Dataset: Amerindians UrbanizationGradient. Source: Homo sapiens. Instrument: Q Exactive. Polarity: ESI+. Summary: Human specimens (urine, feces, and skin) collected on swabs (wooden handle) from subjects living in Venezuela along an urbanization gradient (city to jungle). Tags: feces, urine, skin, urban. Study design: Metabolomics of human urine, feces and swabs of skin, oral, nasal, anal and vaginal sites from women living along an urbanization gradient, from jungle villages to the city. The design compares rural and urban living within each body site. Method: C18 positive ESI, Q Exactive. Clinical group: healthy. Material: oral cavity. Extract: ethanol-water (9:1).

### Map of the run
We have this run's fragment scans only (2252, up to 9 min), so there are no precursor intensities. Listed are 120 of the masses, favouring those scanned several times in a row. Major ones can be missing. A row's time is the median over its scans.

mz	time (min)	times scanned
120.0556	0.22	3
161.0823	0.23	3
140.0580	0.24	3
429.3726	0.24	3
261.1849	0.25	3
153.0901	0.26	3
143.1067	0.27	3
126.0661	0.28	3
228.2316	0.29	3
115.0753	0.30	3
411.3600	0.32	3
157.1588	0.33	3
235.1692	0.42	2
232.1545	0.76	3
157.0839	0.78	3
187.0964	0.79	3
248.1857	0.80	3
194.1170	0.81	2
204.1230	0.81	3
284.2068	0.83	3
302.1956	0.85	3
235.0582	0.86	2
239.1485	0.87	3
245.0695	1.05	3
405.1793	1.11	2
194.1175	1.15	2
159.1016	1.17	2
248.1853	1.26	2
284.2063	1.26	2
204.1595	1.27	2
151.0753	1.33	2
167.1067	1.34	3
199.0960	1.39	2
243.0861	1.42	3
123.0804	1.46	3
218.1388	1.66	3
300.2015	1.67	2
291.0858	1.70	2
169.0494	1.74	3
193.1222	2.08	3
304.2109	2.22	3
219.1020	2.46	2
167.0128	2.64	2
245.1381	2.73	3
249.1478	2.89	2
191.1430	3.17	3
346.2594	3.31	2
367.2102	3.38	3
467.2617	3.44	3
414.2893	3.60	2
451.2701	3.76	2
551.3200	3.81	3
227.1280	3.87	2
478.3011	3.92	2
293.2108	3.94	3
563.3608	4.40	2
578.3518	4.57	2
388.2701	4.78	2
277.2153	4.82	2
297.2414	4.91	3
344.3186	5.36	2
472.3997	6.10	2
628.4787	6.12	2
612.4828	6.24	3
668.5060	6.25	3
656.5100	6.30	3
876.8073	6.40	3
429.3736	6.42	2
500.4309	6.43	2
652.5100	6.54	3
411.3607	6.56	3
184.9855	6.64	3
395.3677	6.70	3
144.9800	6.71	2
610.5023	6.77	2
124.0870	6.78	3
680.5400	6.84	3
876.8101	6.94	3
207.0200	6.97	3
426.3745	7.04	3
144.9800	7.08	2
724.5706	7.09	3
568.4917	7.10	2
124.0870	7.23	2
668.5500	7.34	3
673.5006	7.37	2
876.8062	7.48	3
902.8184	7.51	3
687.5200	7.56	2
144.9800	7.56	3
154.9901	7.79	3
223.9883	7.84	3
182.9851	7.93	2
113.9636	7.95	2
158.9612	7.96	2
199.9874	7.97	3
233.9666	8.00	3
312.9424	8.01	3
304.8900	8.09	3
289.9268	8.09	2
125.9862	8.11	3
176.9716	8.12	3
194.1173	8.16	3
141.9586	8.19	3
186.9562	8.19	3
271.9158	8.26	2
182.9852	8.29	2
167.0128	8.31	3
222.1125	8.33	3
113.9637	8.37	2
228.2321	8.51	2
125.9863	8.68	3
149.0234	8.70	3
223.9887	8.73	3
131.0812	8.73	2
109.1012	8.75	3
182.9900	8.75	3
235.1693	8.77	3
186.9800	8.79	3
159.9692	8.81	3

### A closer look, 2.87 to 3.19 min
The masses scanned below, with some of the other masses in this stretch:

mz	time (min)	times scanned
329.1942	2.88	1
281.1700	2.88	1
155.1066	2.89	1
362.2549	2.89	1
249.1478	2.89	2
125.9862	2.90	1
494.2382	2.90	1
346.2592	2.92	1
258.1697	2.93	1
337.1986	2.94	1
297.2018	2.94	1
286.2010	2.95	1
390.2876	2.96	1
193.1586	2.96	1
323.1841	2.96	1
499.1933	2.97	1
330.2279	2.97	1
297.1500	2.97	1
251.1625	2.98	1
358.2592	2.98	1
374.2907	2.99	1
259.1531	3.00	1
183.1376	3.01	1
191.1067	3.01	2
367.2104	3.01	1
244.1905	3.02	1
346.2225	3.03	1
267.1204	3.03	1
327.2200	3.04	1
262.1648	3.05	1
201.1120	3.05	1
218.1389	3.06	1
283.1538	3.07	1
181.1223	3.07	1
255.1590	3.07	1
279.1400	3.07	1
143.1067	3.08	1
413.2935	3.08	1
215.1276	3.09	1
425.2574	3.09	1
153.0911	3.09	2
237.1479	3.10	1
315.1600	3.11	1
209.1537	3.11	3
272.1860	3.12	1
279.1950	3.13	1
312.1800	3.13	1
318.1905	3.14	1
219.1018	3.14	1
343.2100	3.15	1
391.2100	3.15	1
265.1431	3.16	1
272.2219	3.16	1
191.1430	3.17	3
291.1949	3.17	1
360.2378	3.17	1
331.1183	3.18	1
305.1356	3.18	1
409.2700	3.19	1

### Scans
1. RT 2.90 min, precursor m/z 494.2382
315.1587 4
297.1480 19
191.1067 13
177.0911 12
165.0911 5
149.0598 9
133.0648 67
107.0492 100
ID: [M+NH4]+ of 1,7-bis(4-hydroxyphenyl)-5-[(2R,3R,4S,5S,6R)-3,4,5-trihydroxy-6-(hydroxymethyl)oxan-2-yl]oxyheptan-3-one (C25H32O9); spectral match. O=C(CCc1ccc(O)cc1)CC(CCc1ccc(O)cc1)OC1OC(CO)C(O)C(O)C1O Isomers are not excluded. Class: Phenylpropanoids and polyketides > Diarylheptanoids.
Annotated peaks: m/z 315.1587 C19H23O4+; m/z 297.1480 C19H21O3+; m/z 191.1067 C12H15O2+; m/z 177.0911 C11H13O2+; m/z 165.0911 C10H13O2+; m/z 149.0598 C9H9O2+; m/z 133.0648 C9H9O+; m/z 107.0492 C7H7O+

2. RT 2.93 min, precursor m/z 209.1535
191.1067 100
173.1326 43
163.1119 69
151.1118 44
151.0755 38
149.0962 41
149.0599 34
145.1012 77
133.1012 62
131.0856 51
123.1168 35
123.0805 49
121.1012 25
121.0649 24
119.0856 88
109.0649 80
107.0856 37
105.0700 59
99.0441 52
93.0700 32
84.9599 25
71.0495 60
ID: Likely formula C13H20O2 ([M+H]+, ion C13H21O2+).
Possible structures for C13H20O2 [M+H]+ (probability): CC(=O)C=CC12OC1(C)CCCC2(C)C: 4%; CC(=O)C=CC1C(C)=CC(O)CC1(C)C: 4%; CC(=O)C=CC1C(C)=CCC(O)C1(C)C: 4%; none of these: 88%
Annotated peaks: m/z 173.1326 C13H17+ (loss of 2 H2O); m/z 163.1119 C11H15O+ (loss of C2H6O); m/z 151.1118 C10H15O+ (loss of C3H6O); m/z 151.0755 C9H11O2+ (loss of C4H10); m/z 145.1012 C11H13+; m/z 131.0856 C10H11+; m/z 123.1168 C9H15+ (loss of C4H6O2); m/z 121.0649 C8H9O+ (loss of C5H12O); m/z 119.0856 C9H11+ (loss of C4H10O2); m/z 109.0649 C7H9O+; m/z 107.0856 C8H11+; m/z 105.0700 C8H9+; m/z 99.0441 C5H7O2+; m/z 93.0700 C7H9+; m/z 71.0495 C4H7O+

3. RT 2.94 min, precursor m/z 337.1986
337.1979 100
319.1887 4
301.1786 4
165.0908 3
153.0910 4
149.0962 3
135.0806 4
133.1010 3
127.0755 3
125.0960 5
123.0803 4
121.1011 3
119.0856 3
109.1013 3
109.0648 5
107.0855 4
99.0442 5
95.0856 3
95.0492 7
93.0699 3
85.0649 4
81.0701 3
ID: Mass differences fit H2O to 319.1887, 2 H2O to 301.1786. Candidate ion formulas, none certain: C19H29O5+, score 0.79. Assuming C19H29O5+: peaks explained: 319.1887 C19H27O4+, 301.1786 C19H25O3+, 165.0908 C10H13O2+, 153.0910 C9H13O2+, 127.0755 C7H11O2+, 119.0856 C9H11+, 109.1013 C8H13+, 109.0648 C7H9O+, 107.0855 C8H11+, 99.0442 C5H7O2+, 95.0856 C7H11+, 95.0492 C6H7O+, 93.0699 C7H9+, 85.0649 C5H9O+, 81.0701 C6H9+. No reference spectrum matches.

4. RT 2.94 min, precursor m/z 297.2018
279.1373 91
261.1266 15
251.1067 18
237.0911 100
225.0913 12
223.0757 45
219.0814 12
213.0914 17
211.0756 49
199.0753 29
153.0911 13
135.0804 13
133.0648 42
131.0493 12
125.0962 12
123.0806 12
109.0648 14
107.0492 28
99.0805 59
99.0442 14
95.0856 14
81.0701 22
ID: Low-mass fragments fit 95.0856 C7H11+, 81.0701 C6H9+. Formula: undetermined. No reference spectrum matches.

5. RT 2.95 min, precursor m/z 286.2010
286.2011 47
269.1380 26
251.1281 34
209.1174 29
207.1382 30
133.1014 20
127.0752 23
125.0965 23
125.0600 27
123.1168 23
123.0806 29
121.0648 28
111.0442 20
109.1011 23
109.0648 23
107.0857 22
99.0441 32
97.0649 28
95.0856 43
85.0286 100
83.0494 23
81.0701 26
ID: Ion formula probably C15H28NO4+.
Annotated peaks: m/z 286.2011 precursor; m/z 209.1174 C12H17O3+; m/z 207.1382 C13H19O2+; m/z 127.0752 C7H11O2+; m/z 125.0600 C7H9O2+; m/z 123.1168 C9H15+; m/z 121.0648 C8H9O+; m/z 111.0442 C6H7O2+; m/z 109.1011 C8H13+; m/z 109.0648 C7H9O+; m/z 107.0857 C8H11+; m/z 99.0441 C5H7O2+; m/z 97.0649 C6H9O+; m/z 95.0856 C7H11+; m/z 85.0286 C4H5O2+; m/z 83.0494 C5H7O+; m/z 81.0701 C6H9+

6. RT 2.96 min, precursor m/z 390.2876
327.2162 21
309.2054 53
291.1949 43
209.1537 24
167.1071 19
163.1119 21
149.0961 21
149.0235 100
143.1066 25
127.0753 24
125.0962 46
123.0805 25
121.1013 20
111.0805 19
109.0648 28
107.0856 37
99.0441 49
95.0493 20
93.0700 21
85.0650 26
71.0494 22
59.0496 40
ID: Ion formula probably C20H40NO6+. A better scan would help confirm this.
Annotated peaks: m/z 327.2162 C18H31O5+; m/z 309.2054 C18H29O4+; m/z 291.1949 C18H27O3+; m/z 209.1537 C13H21O2+; m/z 167.1071 C10H15O2+; m/z 163.1119 C11H15O+; m/z 149.0235 C8H5O3+; m/z 143.1066 C8H15O2+; m/z 127.0753 C7H11O2+; m/z 111.0805 C7H11O+; m/z 109.0648 C7H9O+; m/z 107.0856 C8H11+; m/z 99.0441 C5H7O2+; m/z 95.0493 C6H7O+; m/z 93.0700 C7H9+; m/z 85.0650 C5H9O+; m/z 71.0494 C4H7O+; m/z 59.0496 C3H7O+

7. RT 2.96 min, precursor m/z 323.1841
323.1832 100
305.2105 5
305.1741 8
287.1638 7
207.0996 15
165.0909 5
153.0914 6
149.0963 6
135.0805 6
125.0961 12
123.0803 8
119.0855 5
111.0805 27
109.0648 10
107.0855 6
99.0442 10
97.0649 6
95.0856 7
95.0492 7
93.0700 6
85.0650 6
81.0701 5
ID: The ion is C18H27O5+. A better scan would help confirm this.
Annotated peaks: m/z 323.1832 precursor; m/z 305.1741 C18H25O4+ (loss of H2O); m/z 287.1638 C18H23O3+ (loss of 2 H2O); m/z 165.0909 C10H13O2+; m/z 153.0914 C9H13O2+; m/z 119.0855 C9H11+; m/z 111.0805 C7H11O+; m/z 109.0648 C7H9O+; m/z 107.0855 C8H11+; m/z 99.0442 C5H7O2+; m/z 97.0649 C6H9O+; m/z 95.0856 C7H11+; m/z 95.0492 C6H7O+; m/z 93.0700 C7H9+; m/z 85.0650 C5H9O+; m/z 81.0701 C6H9+

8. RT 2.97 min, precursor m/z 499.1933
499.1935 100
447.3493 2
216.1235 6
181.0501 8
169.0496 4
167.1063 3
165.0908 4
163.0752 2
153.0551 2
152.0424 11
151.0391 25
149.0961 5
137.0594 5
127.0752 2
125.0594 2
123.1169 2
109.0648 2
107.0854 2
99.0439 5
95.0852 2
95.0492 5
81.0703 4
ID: Elutes with scan 1, and the two masses fit one molecule, C25H32O9, as [M+NH4]+ there and [M+Na]+ here. Going by this scan only: Low-mass fragments fit 153.0551 C8H9O3+, 123.1169 C9H15+, 107.0854 C8H11+, 95.0852 C7H11+, 81.0703 C6H9+. Formula: undetermined. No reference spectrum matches.

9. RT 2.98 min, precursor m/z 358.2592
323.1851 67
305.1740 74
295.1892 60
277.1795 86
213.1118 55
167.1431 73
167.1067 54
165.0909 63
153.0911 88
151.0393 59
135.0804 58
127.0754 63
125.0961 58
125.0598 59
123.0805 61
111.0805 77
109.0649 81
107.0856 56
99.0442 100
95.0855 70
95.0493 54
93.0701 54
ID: Ion formula probably C19H36NO5+.
Annotated peaks: m/z 295.1892 C17H27O4+; m/z 277.1795 C17H25O3+; m/z 213.1118 C11H17O4+; m/z 167.1431 C11H19O+; m/z 167.1067 C10H15O2+; m/z 165.0909 C10H13O2+; m/z 153.0911 C9H13O2+; m/z 151.0393 C8H7O3+; m/z 127.0754 C7H11O2+; m/z 125.0598 C7H9O2+; m/z 111.0805 C7H11O+; m/z 109.0649 C7H9O+; m/z 107.0856 C8H11+; m/z 99.0442 C5H7O2+; m/z 95.0855 C7H11+; m/z 95.0493 C6H7O+; m/z 93.0701 C7H9+

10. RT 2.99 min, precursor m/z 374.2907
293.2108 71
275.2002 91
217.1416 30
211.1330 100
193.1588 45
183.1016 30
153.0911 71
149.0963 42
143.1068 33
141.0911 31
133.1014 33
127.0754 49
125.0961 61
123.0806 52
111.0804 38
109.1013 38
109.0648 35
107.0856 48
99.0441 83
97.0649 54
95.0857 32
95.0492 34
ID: Candidate ion formulas, none certain: C20H40NO5+, score 0.61. Assuming C20H40NO5+: peaks explained: 293.2108 C18H29O3+, 275.2002 C18H27O2+, 193.1588 C13H21O+, 183.1016 C10H15O3+, 153.0911 C9H13O2+, 143.1068 C8H15O2+, 141.0911 C8H13O2+, 127.0754 C7H11O2+, 111.0804 C7H11O+, 109.1013 C8H13+, 109.0648 C7H9O+, 107.0856 C8H11+, 99.0441 C5H7O2+, 97.0649 C6H9O+, 95.0857 C7H11+, 95.0492 C6H7O+. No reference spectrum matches.

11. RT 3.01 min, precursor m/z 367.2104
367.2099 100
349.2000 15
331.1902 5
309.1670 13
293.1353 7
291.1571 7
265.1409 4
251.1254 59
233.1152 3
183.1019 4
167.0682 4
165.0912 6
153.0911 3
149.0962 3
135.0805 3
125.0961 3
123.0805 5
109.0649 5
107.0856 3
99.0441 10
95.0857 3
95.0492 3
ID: Probably not a sample metabolite as such: magnesium adduct ion, MgC16H36O5Cl+.

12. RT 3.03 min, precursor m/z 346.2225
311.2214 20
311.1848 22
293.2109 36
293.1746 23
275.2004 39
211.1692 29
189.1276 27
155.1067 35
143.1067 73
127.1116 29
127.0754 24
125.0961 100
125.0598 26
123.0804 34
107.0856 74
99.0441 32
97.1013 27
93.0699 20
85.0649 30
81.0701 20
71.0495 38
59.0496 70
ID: Likely formula C17H28O6 ([M+NH4]+, ion C17H32NO6+).
Annotated peaks: m/z 311.1848 C17H27O5+ (loss of H2O + NH3); m/z 293.1746 C17H25O4+ (loss of 2 H2O + NH3); m/z 211.1692 C13H23O2+; m/z 189.1276 C13H17O+; m/z 155.1067 C9H15O2+; m/z 143.1067 C8H15O2+; m/z 127.1116 C8H15O+; m/z 127.0754 C7H11O2+; m/z 125.0598 C7H9O2+; m/z 107.0856 C8H11+; m/z 99.0441 C5H7O2+; m/z 97.1013 C7H13+; m/z 93.0699 C7H9+; m/z 85.0649 C5H9O+; m/z 81.0701 C6H9+; m/z 71.0495 C4H7O+; m/z 59.0496 C3H7O+

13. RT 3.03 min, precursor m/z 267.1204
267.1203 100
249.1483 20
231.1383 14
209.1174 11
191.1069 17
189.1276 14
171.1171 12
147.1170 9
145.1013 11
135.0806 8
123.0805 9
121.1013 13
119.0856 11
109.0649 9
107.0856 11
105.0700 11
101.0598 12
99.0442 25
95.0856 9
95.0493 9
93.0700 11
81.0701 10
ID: Likely formula C12H20O5 ([M+Na]+, ion C12H20NaO5+).
Annotated peaks: m/z 267.1203 precursor; m/z 209.1174 C12H17O3+; m/z 191.1069 C12H15O2+; m/z 147.1170 C11H15+; m/z 145.1013 C11H13+; m/z 119.0856 C9H11+; m/z 109.0649 C7H9O+; m/z 107.0856 C8H11+; m/z 105.0700 C8H9+; m/z 101.0598 C5H9O2+; m/z 99.0442 C5H7O2+; m/z 95.0856 C7H11+; m/z 95.0493 C6H7O+; m/z 93.0700 C7H9+; m/z 81.0701 C6H9+

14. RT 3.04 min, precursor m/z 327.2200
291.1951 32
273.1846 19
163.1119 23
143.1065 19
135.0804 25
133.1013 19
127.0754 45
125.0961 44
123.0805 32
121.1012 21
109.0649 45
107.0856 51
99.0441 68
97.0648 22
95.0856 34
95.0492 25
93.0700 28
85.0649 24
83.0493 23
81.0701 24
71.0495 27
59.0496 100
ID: Low-mass fragments fit 107.0856 C8H11+, 95.0856 C7H11+, 93.0700 C7H9+, 81.0701 C6H9+, 71.0495 C4H7O+, 59.0496 C3H7O+. Formula: undetermined. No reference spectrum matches.

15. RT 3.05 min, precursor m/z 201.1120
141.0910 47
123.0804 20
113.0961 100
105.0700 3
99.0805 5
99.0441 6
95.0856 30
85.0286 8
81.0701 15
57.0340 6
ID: Likely formula C10H16O4 ([M+H]+, ion C10H17O4+).
Annotated peaks: m/z 141.0910 C8H13O2+ (loss of C2H4O2); m/z 113.0961 C7H13O+ (loss of C3H4O3); m/z 99.0805 C6H11O+; m/z 99.0441 C5H7O2+; m/z 95.0856 C7H11+; m/z 85.0286 C4H5O2+; m/z 81.0701 C6H9+; m/z 57.0340 C3H5O+

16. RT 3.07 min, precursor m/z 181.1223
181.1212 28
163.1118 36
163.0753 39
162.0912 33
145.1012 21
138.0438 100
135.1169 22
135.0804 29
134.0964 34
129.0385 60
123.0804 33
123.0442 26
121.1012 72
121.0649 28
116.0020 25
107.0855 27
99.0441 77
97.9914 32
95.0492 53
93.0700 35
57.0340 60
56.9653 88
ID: The ion is C11H17O2+.
Possible structures for C11H16O2 [M+H]+ (probability): Dihydroactinidiolide, CC1(C)CCCC2(C)OC(=O)C=C12: 18%; 8a-methyl-3,4,4a,5,7,8-hexahydro-2H-naphthalene-1,6-dione, CC12CCC(=O)CC1CCCC2=O: 4%; none of these: 78%
Annotated peaks: m/z 181.1212 precursor; m/z 163.1118 C11H15O+ (loss of H2O); m/z 145.1012 C11H13+ (loss of 2 H2O); m/z 123.0442 C7H7O2+ (loss of C4H10); m/z 121.0649 C8H9O+ (loss of C3H8O); m/z 107.0855 C8H11+ (loss of C3H6O2); m/z 99.0441 C5H7O2+ (loss of C6H10); m/z 95.0492 C6H7O+ (loss of C5H10O); m/z 93.0700 C7H9+ (loss of C4H8O2); m/z 57.0340 C3H5O+

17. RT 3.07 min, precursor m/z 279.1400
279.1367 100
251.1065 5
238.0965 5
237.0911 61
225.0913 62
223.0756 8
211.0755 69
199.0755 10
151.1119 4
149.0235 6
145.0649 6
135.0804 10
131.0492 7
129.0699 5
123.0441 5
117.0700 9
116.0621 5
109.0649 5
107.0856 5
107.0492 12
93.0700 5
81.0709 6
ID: Likely formula C19H18O2 ([M+H]+, ion C19H19O2+).
Annotated peaks: m/z 279.1367 precursor; m/z 251.1065 C17H15O2+ (loss of C2H4); m/z 237.0911 C16H13O2+ (loss of C3H6); m/z 225.0913 C15H13O2+ (loss of C4H6); m/z 223.0756 C15H11O2+ (loss of C4H8); m/z 211.0755 C14H11O2+ (loss of C5H8); m/z 199.0755 C13H11O2+ (loss of C6H8); m/z 145.0649 C10H9O+; m/z 131.0492 C9H7O+; m/z 129.0699 C10H9+; m/z 123.0441 C7H7O2+; m/z 117.0700 C9H9+; m/z 109.0649 C7H9O+; m/z 107.0856 C8H11+; m/z 107.0492 C7H7O+; m/z 93.0700 C7H9+; m/z 81.0709 C6H9+

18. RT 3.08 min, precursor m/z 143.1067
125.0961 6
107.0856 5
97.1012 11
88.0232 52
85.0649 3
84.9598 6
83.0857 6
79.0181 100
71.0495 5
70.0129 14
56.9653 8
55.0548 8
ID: Likely formula C8H14O2 ([M+H]+, ion C8H15O2+). Some main peaks are unassigned, so the spectrum may be mixed.

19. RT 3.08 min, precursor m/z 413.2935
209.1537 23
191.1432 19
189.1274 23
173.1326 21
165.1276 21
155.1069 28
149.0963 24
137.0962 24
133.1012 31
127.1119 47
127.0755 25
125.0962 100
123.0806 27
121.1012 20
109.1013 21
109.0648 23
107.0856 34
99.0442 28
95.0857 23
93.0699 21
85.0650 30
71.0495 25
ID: Low-mass fragments fit 173.1326 C13H17+, 109.1013 C8H13+, 107.0856 C8H11+, 95.0857 C7H11+, 93.0699 C7H9+, 71.0495 C4H7O+. Formula: undetermined. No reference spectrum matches.

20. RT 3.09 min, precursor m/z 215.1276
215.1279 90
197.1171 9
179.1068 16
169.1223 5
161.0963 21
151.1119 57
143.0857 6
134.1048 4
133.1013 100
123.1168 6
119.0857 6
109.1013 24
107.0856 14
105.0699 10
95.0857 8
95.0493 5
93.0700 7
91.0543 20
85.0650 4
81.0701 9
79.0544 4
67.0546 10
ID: Tentatively the lipid FA 11:2;O2 (C11H18O4, [M+H]+).
Annotated peaks: m/z 215.1279 precursor; m/z 197.1171 C11H17O3+ (loss of H2O); m/z 179.1068 C11H15O2+ (loss of 2 H2O); m/z 169.1223 C10H17O2+ (loss of CH2O2); m/z 161.0963 C11H13O+ (loss of 3 H2O); m/z 151.1119 C10H15O+ (loss of CH2O2 + H2O); m/z 143.0857 C11H11+; m/z 123.1168 C9H15+ (loss of C2H4O4); m/z 119.0857 C9H11+; m/z 109.1013 C8H13+; m/z 107.0856 C8H11+; m/z 105.0699 C8H9+; m/z 95.0857 C7H11+; m/z 95.0493 C6H7O+; m/z 93.0700 C7H9+; m/z 91.0543 C7H7+; m/z 85.0650 C5H9O+; m/z 81.0701 C6H9+; m/z 79.0544 C6H7+; m/z 67.0546 C5H7+

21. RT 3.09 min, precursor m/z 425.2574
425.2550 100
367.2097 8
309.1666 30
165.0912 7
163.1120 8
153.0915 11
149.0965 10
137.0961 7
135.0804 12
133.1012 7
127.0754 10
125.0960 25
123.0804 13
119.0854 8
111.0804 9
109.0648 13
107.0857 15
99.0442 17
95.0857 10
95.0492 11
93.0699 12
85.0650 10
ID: Low-mass fragments fit 119.0854 C9H11+, 107.0857 C8H11+, 95.0857 C7H11+, 93.0699 C7H9+. Formula: undetermined. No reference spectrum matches.

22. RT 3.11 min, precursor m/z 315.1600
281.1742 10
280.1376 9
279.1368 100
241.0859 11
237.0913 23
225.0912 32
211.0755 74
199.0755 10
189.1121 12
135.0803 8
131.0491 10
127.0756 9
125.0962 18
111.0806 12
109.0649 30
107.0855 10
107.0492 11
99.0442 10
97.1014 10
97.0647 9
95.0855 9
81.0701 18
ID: Likely formula C19H22O4 ([M+H]+, ion C19H23O4+).
Possible structures for C19H22O4 [M+H]+ (probability): Oc1ccc2cc1Oc1ccc(cc1)CCC(O)CC(O)CC2: 16%; Oc1ccc2cc1-c1cc(ccc1O)CCC(O)CC(O)CC2: 6%; none of these: 78%
Annotated peaks: m/z 279.1368 C19H19O2+ (loss of 2 H2O); m/z 241.0859 C15H13O3+ (loss of C4H10O); m/z 237.0913 C16H13O2+; m/z 225.0912 C15H13O2+ (loss of C4H10O2); m/z 211.0755 C14H11O2+; m/z 199.0755 C13H11O2+; m/z 189.1121 C9H17O4+; m/z 131.0491 C9H7O+; m/z 127.0756 C7H11O2+; m/z 111.0806 C7H11O+; m/z 109.0649 C7H9O+; m/z 107.0855 C8H11+; m/z 107.0492 C7H7O+; m/z 99.0442 C5H7O2+; m/z 97.1014 C7H13+; m/z 97.0647 C6H9O+; m/z 95.0855 C7H11+; m/z 81.0701 C6H9+

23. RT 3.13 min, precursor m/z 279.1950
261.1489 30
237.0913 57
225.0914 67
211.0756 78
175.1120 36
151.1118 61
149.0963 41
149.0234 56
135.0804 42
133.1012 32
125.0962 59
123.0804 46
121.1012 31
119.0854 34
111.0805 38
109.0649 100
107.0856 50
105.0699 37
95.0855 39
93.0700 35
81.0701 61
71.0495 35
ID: Likely formula C17H26O3 ([M+H]+, ion C17H27O3+).
Annotated peaks: m/z 175.1120 C12H15O+; m/z 151.1118 C10H15O+; m/z 119.0854 C9H11+; m/z 111.0805 C7H11O+; m/z 109.0649 C7H9O+; m/z 107.0856 C8H11+; m/z 105.0699 C8H9+; m/z 95.0855 C7H11+; m/z 93.0700 C7H9+; m/z 81.0701 C6H9+; m/z 71.0495 C4H7O+

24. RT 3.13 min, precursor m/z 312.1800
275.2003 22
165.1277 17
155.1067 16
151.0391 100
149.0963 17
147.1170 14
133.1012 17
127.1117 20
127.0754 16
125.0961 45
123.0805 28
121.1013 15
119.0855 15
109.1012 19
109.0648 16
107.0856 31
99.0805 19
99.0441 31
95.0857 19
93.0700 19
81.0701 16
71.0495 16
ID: Ion formula probably C16H26NO5+. A better scan would help confirm this.
Annotated peaks: m/z 165.1277 C11H17O+; m/z 155.1067 C9H15O2+; m/z 151.0391 C8H7O3+; m/z 147.1170 C11H15+; m/z 127.1117 C8H15O+; m/z 127.0754 C7H11O2+; m/z 119.0855 C9H11+; m/z 109.1012 C8H13+; m/z 109.0648 C7H9O+; m/z 107.0856 C8H11+; m/z 99.0805 C6H11O+; m/z 99.0441 C5H7O2+; m/z 95.0857 C7H11+; m/z 93.0700 C7H9+; m/z 81.0701 C6H9+; m/z 71.0495 C4H7O+

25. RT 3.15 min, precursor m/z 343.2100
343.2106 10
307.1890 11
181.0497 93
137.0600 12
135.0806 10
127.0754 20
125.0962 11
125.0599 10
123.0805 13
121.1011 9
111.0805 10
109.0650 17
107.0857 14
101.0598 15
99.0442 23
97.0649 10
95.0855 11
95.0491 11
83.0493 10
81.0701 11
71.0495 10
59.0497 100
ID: Likely formula C18H30O6 ([M+H]+, ion C18H31O6+).
Annotated peaks: m/z 343.2106 precursor; m/z 307.1890 C18H27O4+ (loss of 2 H2O); m/z 181.0497 C9H9O4+; m/z 137.0600 C8H9O2+; m/z 127.0754 C7H11O2+; m/z 125.0599 C7H9O2+; m/z 111.0805 C7H11O+; m/z 109.0650 C7H9O+; m/z 107.0857 C8H11+; m/z 101.0598 C5H9O2+; m/z 99.0442 C5H7O2+; m/z 97.0649 C6H9O+; m/z 95.0855 C7H11+; m/z 95.0491 C6H7O+; m/z 83.0493 C5H7O+; m/z 81.0701 C6H9+; m/z 71.0495 C4H7O+; m/z 59.0497 C3H7O+

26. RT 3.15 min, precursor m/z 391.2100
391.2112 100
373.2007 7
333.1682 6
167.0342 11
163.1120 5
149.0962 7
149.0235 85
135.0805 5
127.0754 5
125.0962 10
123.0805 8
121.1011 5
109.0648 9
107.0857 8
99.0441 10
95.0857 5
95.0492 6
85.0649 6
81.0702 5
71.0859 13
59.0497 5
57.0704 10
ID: Ion formula probably C20H32NaO6+.
Annotated peaks: m/z 391.2112 precursor; m/z 373.2007 C20H30NaO5+ (loss of H2O); m/z 167.0342 C8H7O4+; m/z 163.1120 C11H15O+; m/z 149.0235 C8H5O3+; m/z 127.0754 C7H11O2+; m/z 109.0648 C7H9O+; m/z 107.0857 C8H11+; m/z 99.0441 C5H7O2+; m/z 95.0857 C7H11+; m/z 95.0492 C6H7O+; m/z 85.0649 C5H9O+; m/z 81.0702 C6H9+; m/z 71.0859 C5H11+; m/z 59.0497 C3H7O+; m/z 57.0704 C4H9+

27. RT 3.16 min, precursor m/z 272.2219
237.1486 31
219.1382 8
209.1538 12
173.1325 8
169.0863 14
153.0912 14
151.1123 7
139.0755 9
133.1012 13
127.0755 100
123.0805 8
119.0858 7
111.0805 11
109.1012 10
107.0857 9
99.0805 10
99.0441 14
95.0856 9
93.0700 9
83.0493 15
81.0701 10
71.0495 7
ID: Likely formula C15H26O3 ([M+NH4]+, ion C15H30NO3+).
Annotated peaks: m/z 209.1538 C13H21O2+; m/z 173.1325 C13H17+; m/z 139.0755 C8H11O2+; m/z 127.0755 C7H11O2+; m/z 119.0858 C9H11+; m/z 111.0805 C7H11O+; m/z 109.1012 C8H13+; m/z 107.0857 C8H11+; m/z 99.0805 C6H11O+; m/z 99.0441 C5H7O2+; m/z 95.0856 C7H11+; m/z 93.0700 C7H9+; m/z 83.0493 C5H7O+; m/z 81.0701 C6H9+; m/z 71.0495 C4H7O+

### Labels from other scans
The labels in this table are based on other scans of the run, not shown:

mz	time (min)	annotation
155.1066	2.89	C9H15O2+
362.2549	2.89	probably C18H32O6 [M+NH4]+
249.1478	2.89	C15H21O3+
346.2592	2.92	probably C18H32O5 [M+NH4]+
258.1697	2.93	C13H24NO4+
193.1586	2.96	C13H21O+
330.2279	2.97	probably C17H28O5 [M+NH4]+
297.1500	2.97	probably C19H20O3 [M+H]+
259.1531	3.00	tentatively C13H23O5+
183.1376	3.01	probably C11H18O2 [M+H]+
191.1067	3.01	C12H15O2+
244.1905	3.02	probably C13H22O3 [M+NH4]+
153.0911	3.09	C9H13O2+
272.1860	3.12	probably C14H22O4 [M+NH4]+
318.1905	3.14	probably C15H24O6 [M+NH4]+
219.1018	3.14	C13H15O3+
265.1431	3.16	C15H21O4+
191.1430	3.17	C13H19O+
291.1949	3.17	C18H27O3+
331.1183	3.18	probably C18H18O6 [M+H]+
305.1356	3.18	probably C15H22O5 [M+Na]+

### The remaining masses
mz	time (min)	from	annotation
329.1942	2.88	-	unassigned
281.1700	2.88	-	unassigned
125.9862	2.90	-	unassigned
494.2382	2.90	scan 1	putatively 1,7-bis(4-hydroxyphenyl)-5-[(2R,3R,4S,5S,6R)-3,4,5-trihydroxy-6-(hydroxymethyl)oxan-2-yl]oxyheptan-3-one or an isomer, C25H32O9 [M+NH4]+
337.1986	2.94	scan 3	unassigned
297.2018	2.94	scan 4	unassigned
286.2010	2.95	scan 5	tentatively C15H28NO4+
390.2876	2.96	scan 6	tentatively C20H40NO6+
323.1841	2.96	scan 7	probably C18H27O5+
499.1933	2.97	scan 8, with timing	probably [M+Na]+ of the molecule that gives 494.2382 (C25H32O9)
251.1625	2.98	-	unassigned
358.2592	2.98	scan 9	tentatively C19H36NO5+
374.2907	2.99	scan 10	unassigned
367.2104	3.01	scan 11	probably a magnesium adduct ion
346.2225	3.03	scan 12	probably C17H28O6 [M+NH4]+
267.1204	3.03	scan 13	probably C12H20O5 [M+Na]+
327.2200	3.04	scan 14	unassigned
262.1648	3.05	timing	probably [M+NH4]+ of the molecule that gives 267.1204 (C12H20O5)
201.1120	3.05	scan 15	probably C10H16O4 [M+H]+
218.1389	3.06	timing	probably [M+NH4]+ of the molecule that gives 201.1120 (C10H16O4)
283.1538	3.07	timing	probably [M+H-H2O]+ of the molecule that gives 318.1905 (C15H24O6)
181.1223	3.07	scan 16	C11H17O2+
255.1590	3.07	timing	probably [M+H]+ of the molecule that gives 272.1860 (C14H22O4)
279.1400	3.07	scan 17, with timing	probably [M+H-2H2O]+ of the molecule that gives 315.1600 (C19H22O4)
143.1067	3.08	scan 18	probably C8H14O2 [M+H]+ (the spectrum may be mixed)
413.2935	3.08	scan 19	unassigned
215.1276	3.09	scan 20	tentatively FA 11:2;O2, C11H18O4 [M+H]+
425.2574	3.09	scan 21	unassigned
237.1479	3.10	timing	probably [M+H-H2O]+ of the molecule that gives 272.1860 (C14H22O4)
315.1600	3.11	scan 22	probably C19H22O4 [M+H]+
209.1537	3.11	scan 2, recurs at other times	probably C13H20O2 [M+H]+ (perhaps background, or a peak's tail)
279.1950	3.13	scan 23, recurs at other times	probably C17H26O3 [M+H]+ (perhaps background, or a peak's tail)
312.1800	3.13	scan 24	tentatively C16H26NO5+
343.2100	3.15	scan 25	probably C18H30O6 [M+H]+
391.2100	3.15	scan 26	tentatively C20H32NaO6+
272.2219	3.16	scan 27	probably C15H26O3 [M+NH4]+
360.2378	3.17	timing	probably [M+NH4]+ of the molecule that gives 343.2100 (C18H30O6)
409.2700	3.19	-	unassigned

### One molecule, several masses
- At 2.90 min, 2 masses probably come from one molecule, putatively 1,7-bis(4-hydroxyphenyl)-5-[(2R,3R,4S,5S,6R)-3,4,5-trihydroxy-6-(hydroxymethyl)oxan-2-yl]oxyheptan-3-one or an isomer (C25H32O9): 494.2382 [M+NH4]+ and 499.1933 [M+Na]+.
- At 3.03 min, 2 masses probably come from one molecule, C12H20O5: 267.1204 [M+Na]+ and 262.1648 [M+NH4]+.
- At 3.05 min, 2 masses probably come from one molecule, C10H16O4: 201.1120 [M+H]+ and 218.1389 [M+NH4]+.
- At 3.11 min, 2 masses probably come from one molecule, C19H22O4: 315.1600 [M+H]+ and 279.1400 [M+H-2H2O]+.
- At 3.12 min, 3 masses probably come from one molecule, C14H22O4: 272.1860 [M+NH4]+, 255.1590 [M+H]+ and 237.1479 [M+H-H2O]+.
- At 3.14 min, 2 masses probably come from one molecule, C15H24O6: 318.1905 [M+NH4]+ and 283.1538 [M+H-H2O]+.
- At 3.15 min, 2 masses probably come from one molecule, C18H30O6: 343.2100 [M+H]+ and 360.2378 [M+NH4]+.